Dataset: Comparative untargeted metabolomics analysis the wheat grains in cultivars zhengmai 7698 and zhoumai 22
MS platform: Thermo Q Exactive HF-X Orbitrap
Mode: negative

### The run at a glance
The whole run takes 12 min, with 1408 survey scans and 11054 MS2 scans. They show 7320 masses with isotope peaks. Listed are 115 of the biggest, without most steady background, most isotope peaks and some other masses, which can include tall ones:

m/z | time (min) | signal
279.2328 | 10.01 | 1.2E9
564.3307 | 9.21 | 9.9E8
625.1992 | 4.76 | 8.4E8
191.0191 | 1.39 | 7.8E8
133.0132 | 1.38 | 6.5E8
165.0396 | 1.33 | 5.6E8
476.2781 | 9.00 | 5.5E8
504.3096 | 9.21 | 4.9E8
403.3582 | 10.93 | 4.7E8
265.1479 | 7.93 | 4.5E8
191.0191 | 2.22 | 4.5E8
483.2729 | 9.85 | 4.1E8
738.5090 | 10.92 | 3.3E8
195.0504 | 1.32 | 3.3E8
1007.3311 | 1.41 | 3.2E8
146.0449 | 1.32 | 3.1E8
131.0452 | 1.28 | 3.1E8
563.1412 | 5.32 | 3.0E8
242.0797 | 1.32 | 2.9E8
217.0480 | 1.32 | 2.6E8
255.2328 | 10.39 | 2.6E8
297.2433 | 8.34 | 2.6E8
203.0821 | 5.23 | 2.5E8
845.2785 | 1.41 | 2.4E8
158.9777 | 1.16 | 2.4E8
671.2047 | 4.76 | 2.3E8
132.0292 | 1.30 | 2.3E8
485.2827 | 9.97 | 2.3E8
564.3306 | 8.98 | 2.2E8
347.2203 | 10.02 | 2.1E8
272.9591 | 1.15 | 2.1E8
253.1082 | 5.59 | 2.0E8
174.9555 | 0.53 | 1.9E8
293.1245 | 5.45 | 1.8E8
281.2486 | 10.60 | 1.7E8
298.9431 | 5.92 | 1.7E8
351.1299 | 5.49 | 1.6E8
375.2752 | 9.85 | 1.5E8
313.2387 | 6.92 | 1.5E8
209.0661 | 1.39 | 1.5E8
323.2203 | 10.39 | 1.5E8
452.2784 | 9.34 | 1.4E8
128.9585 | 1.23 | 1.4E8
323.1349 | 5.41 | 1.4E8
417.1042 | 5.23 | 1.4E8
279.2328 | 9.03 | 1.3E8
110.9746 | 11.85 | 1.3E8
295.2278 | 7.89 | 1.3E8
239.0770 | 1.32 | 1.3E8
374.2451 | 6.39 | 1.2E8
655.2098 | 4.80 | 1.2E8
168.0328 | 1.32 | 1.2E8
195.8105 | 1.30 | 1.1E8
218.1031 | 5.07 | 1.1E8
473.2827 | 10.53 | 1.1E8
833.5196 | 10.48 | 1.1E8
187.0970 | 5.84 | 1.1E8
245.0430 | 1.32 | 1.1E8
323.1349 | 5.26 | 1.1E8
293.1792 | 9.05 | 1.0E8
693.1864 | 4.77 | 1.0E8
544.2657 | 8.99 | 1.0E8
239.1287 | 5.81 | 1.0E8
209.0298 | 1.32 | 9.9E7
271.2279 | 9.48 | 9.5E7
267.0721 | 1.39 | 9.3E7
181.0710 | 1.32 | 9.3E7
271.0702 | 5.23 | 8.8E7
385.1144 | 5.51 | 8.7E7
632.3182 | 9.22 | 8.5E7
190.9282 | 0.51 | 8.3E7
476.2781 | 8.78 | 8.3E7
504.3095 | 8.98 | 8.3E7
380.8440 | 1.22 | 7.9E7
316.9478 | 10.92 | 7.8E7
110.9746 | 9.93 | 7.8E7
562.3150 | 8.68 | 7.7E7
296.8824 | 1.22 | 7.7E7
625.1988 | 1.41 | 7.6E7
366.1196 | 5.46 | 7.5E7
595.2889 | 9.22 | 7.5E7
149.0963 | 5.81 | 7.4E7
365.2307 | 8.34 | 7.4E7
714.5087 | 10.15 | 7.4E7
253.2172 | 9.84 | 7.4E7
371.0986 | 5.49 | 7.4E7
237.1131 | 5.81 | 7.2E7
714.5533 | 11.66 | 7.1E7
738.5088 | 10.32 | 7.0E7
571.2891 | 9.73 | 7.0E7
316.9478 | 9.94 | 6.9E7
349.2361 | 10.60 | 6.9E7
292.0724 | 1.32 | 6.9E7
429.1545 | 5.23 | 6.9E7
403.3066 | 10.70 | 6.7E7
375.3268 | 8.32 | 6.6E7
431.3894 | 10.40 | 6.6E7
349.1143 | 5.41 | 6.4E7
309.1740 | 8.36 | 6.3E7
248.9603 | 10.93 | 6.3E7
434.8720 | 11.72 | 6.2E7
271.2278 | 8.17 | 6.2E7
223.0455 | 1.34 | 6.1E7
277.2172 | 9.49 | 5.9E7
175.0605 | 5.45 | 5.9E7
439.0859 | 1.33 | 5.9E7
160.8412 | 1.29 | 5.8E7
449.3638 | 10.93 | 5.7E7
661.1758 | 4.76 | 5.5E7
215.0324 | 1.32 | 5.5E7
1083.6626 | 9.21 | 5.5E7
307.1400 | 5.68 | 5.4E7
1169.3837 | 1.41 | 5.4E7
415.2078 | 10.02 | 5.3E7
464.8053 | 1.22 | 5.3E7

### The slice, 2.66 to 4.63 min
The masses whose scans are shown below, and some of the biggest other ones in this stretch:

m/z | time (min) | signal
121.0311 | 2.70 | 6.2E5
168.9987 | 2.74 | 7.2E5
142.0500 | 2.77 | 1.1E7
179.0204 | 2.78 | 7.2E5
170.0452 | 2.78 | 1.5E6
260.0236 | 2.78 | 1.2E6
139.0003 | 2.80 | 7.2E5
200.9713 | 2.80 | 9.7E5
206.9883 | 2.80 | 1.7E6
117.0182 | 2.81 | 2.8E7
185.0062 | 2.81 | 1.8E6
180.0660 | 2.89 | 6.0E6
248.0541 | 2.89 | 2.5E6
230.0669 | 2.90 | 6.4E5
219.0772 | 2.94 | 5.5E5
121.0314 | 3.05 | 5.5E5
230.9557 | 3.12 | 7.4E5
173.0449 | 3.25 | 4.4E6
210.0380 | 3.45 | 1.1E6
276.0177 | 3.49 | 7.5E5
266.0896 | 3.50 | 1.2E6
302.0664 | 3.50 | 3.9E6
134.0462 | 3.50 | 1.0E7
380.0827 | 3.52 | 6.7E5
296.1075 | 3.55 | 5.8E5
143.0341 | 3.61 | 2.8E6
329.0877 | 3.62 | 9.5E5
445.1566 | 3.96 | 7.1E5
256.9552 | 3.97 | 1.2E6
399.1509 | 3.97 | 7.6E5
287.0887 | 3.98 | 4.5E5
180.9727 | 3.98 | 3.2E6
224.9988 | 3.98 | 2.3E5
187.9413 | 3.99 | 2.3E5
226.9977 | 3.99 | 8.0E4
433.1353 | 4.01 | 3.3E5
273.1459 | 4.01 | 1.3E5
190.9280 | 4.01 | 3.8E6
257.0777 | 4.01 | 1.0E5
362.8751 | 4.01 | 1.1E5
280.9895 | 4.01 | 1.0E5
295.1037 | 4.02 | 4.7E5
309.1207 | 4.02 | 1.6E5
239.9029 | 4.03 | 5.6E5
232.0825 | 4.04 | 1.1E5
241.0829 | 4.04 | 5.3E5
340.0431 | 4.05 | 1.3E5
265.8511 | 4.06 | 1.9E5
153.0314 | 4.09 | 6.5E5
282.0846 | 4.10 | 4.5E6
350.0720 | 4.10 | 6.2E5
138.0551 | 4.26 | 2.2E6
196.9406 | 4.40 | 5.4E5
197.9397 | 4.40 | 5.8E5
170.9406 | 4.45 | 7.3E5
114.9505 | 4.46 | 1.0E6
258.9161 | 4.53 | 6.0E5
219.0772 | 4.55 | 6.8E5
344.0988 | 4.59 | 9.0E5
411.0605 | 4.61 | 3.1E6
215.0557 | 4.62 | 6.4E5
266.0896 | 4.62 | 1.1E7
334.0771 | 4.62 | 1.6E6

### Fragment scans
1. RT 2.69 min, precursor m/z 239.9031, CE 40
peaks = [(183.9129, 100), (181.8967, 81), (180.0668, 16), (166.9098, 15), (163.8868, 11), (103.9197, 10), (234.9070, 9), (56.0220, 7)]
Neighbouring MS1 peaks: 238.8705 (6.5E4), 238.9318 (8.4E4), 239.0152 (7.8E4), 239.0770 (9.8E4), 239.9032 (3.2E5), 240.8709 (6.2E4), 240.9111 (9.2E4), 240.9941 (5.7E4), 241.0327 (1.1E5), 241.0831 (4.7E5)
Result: Reads as inorganic or metal-containing ion. Confidence 0.80.

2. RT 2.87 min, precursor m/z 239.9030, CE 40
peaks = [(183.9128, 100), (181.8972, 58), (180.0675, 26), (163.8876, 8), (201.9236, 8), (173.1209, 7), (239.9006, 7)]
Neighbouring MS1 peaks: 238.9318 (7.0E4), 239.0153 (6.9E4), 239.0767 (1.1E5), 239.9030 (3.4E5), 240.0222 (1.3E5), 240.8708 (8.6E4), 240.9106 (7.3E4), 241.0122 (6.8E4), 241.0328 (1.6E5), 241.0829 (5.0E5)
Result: Reads as inorganic or metal-containing ion. Confidence 0.80.

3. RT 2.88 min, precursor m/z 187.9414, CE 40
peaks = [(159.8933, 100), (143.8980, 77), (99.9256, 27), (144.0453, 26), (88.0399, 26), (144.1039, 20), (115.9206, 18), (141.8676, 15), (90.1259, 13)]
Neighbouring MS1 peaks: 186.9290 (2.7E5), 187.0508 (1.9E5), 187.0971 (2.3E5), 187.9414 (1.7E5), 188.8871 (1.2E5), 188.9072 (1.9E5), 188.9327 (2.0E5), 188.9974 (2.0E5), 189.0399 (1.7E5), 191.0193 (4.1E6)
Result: Reads as inorganic or metal-containing ion. Confidence 0.80. The spectrum may be mixed.

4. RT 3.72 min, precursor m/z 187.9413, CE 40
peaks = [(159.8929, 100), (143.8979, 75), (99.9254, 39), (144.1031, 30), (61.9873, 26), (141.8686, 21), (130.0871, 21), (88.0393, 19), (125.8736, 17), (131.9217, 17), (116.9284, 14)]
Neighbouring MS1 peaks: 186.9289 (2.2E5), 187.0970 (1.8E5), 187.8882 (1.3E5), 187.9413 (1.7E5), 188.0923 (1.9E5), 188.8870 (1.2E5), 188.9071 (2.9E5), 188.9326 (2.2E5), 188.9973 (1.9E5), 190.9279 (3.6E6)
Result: Reads as inorganic or metal-containing ion. Confidence 0.80. The spectrum may be mixed.

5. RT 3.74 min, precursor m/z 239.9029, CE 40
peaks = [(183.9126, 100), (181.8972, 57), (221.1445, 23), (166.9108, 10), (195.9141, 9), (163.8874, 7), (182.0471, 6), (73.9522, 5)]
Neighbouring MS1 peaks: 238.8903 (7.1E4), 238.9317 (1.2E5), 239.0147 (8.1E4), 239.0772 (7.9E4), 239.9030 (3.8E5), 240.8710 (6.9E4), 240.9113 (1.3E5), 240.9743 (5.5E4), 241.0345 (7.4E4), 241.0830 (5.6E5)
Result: Reads as inorganic or metal-containing ion. Confidence 0.80.

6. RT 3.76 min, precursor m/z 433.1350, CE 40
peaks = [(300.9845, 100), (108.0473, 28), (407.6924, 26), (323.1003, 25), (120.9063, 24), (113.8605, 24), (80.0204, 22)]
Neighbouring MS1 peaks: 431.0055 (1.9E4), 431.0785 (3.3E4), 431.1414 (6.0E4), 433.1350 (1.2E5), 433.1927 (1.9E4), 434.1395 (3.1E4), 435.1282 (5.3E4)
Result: Ion formula probably C18H25O12-. This scan alone may not settle the call. Some main peaks are unassigned, so the spectrum may be mixed.

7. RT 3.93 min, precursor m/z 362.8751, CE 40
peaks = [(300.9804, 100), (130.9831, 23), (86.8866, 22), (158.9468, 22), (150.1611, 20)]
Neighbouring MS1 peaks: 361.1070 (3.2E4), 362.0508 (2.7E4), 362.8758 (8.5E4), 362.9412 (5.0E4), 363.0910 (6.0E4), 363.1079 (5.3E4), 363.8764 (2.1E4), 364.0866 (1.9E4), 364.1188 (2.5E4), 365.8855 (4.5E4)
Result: Reads as inorganic or metal-containing ion. Confidence 0.65. The spectrum may be mixed.

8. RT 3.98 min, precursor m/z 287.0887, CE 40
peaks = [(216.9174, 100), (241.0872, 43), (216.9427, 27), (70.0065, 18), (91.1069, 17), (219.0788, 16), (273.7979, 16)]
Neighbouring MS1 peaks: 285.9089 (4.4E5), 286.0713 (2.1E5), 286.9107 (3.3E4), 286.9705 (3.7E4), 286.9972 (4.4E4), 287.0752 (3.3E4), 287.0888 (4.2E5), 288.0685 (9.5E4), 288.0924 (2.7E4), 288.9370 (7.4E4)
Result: Ion formula probably C11H15N2O7-. This scan alone may not settle the call. Some main peaks are unassigned, so the spectrum may be mixed.

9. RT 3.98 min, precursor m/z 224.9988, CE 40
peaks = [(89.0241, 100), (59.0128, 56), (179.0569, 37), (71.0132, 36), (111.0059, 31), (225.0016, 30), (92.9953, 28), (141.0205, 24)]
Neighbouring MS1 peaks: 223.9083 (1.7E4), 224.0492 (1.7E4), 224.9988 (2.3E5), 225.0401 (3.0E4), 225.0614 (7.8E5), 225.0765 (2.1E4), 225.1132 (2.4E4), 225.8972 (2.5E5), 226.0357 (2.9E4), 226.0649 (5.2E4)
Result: No formula scored well. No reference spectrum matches. The spectrum may be mixed.

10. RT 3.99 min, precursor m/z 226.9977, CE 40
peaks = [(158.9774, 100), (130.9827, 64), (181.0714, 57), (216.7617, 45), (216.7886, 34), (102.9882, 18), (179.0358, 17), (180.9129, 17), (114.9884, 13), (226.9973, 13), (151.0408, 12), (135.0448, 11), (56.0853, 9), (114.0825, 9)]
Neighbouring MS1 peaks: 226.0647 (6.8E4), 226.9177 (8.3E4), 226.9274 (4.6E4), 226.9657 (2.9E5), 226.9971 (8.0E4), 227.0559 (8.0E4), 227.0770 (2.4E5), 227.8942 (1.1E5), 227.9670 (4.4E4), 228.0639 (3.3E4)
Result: Reads as inorganic or metal-containing ion. Confidence 0.80. The spectrum may be mixed.

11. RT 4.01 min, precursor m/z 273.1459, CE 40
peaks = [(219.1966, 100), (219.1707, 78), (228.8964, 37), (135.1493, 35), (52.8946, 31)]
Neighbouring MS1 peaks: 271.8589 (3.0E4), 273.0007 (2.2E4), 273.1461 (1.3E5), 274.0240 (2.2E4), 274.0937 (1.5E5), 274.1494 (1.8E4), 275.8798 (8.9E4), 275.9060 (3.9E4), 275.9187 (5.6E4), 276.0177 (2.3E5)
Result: Ion formula probably C12H21N2O5-. Some main peaks are unassigned, so the spectrum may be mixed.

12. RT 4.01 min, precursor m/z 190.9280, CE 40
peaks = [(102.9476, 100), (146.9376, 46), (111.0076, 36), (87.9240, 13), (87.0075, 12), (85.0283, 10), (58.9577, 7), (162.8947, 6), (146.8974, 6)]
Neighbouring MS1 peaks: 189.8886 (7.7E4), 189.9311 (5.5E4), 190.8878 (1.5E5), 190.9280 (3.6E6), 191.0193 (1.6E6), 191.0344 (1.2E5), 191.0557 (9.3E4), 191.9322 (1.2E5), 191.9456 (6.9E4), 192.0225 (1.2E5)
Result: Reads as inorganic or metal-containing ion. Confidence 0.80.

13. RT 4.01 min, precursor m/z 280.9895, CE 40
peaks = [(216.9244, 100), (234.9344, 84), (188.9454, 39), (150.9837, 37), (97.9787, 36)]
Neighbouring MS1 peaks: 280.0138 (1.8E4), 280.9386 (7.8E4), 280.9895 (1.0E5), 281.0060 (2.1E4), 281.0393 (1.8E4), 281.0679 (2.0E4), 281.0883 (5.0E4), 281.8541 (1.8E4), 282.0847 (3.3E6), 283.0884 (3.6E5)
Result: Reads as inorganic or metal-containing ion. Confidence 0.65. The spectrum may be mixed.

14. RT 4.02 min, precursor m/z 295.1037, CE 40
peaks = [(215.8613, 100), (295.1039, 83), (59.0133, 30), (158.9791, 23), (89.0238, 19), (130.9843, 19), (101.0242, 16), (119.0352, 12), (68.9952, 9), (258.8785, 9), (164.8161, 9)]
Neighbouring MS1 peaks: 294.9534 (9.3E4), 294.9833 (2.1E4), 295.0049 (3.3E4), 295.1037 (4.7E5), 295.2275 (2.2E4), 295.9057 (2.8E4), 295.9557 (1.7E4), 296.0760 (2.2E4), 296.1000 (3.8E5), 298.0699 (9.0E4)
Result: No formula scored well. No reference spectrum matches.

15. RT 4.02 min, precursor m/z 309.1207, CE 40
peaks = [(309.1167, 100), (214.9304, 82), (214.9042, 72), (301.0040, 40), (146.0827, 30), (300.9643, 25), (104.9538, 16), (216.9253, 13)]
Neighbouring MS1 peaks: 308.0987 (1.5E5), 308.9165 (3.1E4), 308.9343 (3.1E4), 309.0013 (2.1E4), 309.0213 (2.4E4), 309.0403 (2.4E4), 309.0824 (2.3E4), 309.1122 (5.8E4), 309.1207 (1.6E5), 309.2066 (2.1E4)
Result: Ion formula probably C12H21O9-. This scan alone may not settle the call. Some main peaks are unassigned, so the spectrum may be mixed. The spectrum may be mixed.

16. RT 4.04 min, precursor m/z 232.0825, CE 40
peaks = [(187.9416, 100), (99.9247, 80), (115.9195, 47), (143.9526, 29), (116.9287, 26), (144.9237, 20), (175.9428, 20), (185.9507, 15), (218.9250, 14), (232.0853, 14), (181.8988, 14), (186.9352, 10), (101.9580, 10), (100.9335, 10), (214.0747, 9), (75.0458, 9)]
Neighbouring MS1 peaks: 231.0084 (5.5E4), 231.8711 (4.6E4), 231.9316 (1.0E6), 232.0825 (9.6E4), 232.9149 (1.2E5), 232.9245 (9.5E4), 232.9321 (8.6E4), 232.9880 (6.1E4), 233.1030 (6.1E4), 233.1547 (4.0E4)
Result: Reads as inorganic or metal-containing ion. Confidence 0.80. The spectrum may be mixed.

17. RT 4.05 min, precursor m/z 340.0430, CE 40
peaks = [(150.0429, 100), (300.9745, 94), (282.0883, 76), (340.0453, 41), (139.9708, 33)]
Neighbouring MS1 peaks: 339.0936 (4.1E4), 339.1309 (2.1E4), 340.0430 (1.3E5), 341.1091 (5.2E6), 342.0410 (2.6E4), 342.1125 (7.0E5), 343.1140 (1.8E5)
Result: Ion formula probably C10H12ClN5NaO5-. This ion alone may not settle the call.

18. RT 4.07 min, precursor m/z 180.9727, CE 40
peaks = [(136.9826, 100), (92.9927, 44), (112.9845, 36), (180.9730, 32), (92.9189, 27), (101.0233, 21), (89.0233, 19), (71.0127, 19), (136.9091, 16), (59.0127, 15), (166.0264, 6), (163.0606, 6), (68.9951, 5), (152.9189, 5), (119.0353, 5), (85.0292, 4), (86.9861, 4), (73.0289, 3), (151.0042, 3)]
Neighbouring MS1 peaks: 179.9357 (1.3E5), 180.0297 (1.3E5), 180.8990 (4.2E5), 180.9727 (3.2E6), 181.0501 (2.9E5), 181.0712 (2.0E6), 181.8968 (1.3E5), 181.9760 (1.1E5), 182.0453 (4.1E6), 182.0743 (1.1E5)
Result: Reads as inorganic or metal-containing ion. Confidence 0.80.

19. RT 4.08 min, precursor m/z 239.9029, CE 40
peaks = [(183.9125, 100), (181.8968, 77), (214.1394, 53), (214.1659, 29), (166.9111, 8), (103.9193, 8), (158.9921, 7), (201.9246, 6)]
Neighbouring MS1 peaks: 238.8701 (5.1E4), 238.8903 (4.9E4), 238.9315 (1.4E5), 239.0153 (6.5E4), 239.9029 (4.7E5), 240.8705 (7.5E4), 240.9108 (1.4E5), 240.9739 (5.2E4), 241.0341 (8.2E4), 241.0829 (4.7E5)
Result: Reads as inorganic or metal-containing ion. Confidence 0.80.

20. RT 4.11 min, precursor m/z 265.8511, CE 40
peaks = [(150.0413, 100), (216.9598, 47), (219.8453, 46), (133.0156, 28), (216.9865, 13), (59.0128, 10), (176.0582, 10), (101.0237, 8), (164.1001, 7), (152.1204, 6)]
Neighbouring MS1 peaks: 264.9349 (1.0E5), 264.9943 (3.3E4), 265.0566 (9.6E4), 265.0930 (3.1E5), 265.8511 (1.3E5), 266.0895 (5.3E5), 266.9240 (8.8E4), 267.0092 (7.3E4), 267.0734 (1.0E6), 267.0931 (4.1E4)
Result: No formula scored well. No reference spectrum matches. The spectrum may be mixed.

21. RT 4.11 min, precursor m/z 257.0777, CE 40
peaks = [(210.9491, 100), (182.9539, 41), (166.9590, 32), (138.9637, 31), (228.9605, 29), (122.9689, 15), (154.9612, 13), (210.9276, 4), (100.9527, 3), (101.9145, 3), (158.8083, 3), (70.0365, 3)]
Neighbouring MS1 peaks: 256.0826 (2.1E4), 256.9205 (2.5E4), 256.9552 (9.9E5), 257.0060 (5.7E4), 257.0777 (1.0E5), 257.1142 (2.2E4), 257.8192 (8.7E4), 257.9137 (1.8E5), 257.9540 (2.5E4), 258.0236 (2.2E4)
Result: Reads as inorganic or metal-containing ion. Confidence 0.80. The spectrum may be mixed.

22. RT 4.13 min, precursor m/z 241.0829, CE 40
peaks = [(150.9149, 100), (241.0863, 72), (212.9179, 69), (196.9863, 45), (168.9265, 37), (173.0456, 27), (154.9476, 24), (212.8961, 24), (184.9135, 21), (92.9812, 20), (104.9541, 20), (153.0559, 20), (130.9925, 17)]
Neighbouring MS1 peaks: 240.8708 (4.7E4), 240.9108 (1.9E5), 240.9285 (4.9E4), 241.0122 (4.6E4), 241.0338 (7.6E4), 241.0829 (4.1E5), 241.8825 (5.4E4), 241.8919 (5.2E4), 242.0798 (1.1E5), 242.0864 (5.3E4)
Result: Reads as inorganic or metal-containing ion. Confidence 0.80. The spectrum may be mixed.

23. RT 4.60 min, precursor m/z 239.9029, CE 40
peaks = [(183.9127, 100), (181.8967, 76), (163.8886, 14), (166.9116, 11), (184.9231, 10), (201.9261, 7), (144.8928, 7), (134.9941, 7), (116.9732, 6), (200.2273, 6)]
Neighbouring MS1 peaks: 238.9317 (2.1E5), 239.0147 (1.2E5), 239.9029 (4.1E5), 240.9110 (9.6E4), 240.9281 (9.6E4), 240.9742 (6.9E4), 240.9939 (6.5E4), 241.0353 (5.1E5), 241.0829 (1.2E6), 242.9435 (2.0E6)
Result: Reads as inorganic or metal-containing ion. Confidence 0.80.

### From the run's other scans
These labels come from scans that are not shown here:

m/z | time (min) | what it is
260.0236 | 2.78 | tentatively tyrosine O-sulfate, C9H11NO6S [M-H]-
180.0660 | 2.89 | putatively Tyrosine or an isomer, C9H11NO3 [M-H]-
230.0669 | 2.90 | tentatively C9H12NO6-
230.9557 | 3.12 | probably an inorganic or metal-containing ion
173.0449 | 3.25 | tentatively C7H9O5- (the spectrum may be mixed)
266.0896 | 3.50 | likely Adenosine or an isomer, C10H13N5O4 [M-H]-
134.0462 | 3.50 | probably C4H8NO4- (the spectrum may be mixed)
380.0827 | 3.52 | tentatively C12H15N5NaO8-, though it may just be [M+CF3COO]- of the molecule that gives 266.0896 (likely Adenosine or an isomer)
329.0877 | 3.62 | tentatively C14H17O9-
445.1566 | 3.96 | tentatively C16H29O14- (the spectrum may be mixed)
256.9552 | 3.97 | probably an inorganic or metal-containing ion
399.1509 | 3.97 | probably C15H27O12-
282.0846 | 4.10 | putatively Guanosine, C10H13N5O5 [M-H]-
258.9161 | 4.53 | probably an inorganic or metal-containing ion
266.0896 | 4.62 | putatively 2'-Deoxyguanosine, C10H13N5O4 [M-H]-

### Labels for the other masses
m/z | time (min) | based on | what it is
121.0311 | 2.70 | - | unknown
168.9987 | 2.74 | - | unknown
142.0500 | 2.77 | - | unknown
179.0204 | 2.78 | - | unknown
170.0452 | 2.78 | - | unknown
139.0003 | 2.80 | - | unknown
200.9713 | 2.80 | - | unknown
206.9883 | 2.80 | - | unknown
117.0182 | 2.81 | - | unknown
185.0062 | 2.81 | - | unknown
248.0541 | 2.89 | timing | probably [M-H+HCOONa]- of the molecule that gives 180.0660 (putatively Tyrosine or an isomer)
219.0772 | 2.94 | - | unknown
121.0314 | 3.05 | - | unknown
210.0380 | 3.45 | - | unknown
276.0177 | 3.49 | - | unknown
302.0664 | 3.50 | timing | probably [M+Cl]- of the molecule that gives 266.0896 (likely Adenosine or an isomer)
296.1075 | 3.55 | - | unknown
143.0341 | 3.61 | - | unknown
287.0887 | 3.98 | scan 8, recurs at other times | tentatively C11H15N2O7- (the spectrum may be mixed) (perhaps background, or a peak's tail)
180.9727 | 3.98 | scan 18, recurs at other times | probably an inorganic or metal-containing ion (perhaps background, or a peak's tail)
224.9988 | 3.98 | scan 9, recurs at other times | unknown (perhaps background, or a peak's tail)
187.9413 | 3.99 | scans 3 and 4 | probably an inorganic or metal-containing ion
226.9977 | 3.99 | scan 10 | probably an inorganic or metal-containing ion
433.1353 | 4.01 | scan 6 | tentatively C18H25O12- (the spectrum may be mixed)
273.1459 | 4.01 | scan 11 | tentatively C12H21N2O5- (the spectrum may be mixed)
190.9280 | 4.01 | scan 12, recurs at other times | probably an inorganic or metal-containing ion (perhaps background, or a peak's tail)
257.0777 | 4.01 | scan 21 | probably an inorganic or metal-containing ion
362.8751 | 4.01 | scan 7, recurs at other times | probably an inorganic or metal-containing ion (perhaps background, or a peak's tail)
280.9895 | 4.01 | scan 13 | probably an inorganic or metal-containing ion
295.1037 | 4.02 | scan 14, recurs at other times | unknown (perhaps background, or a peak's tail)
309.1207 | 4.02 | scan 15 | tentatively C12H21O9- (the spectrum may be mixed)
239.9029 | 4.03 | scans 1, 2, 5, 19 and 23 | probably an inorganic or metal-containing ion
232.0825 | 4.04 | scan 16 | probably an inorganic or metal-containing ion
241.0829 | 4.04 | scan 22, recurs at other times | probably an inorganic or metal-containing ion (perhaps background, or a peak's tail)
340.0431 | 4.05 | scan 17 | tentatively C10H12ClN5NaO5-
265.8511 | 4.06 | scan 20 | unknown
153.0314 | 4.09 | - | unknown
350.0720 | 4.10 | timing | probably [M-H+HCOONa]- of the molecule that gives 282.0846 (putatively Guanosine)
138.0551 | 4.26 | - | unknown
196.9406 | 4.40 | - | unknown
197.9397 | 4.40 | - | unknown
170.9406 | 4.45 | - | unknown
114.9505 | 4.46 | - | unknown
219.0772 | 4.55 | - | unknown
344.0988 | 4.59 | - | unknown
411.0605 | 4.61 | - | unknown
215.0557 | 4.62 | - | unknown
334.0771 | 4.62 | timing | probably [M-H+HCOONa]- of the molecule that gives 266.0896 (putatively 2'-Deoxyguanosine)

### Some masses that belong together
- At 2.89 min, 2 masses probably come from one molecule, putatively Tyrosine or an isomer (C9H11NO3): 180.0660 [M-H]- and 248.0541 [M-H+HCOONa]-.
- At 3.50 min, 2 masses probably come from one molecule, likely Adenosine or an isomer (C10H13N5O4): 266.0896 [M-H]- and 302.0664 [M+Cl]-.
- At 4.10 min, 2 masses probably come from one molecule, putatively Guanosine (C10H13N5O5): 282.0846 [M-H]- and 350.0720 [M-H+HCOONa]-.
- At 4.62 min, 2 masses probably come from one molecule, putatively 2'-Deoxyguanosine (C10H13N5O4): 266.0896 [M-H]- and 334.0771 [M-H+HCOONa]-.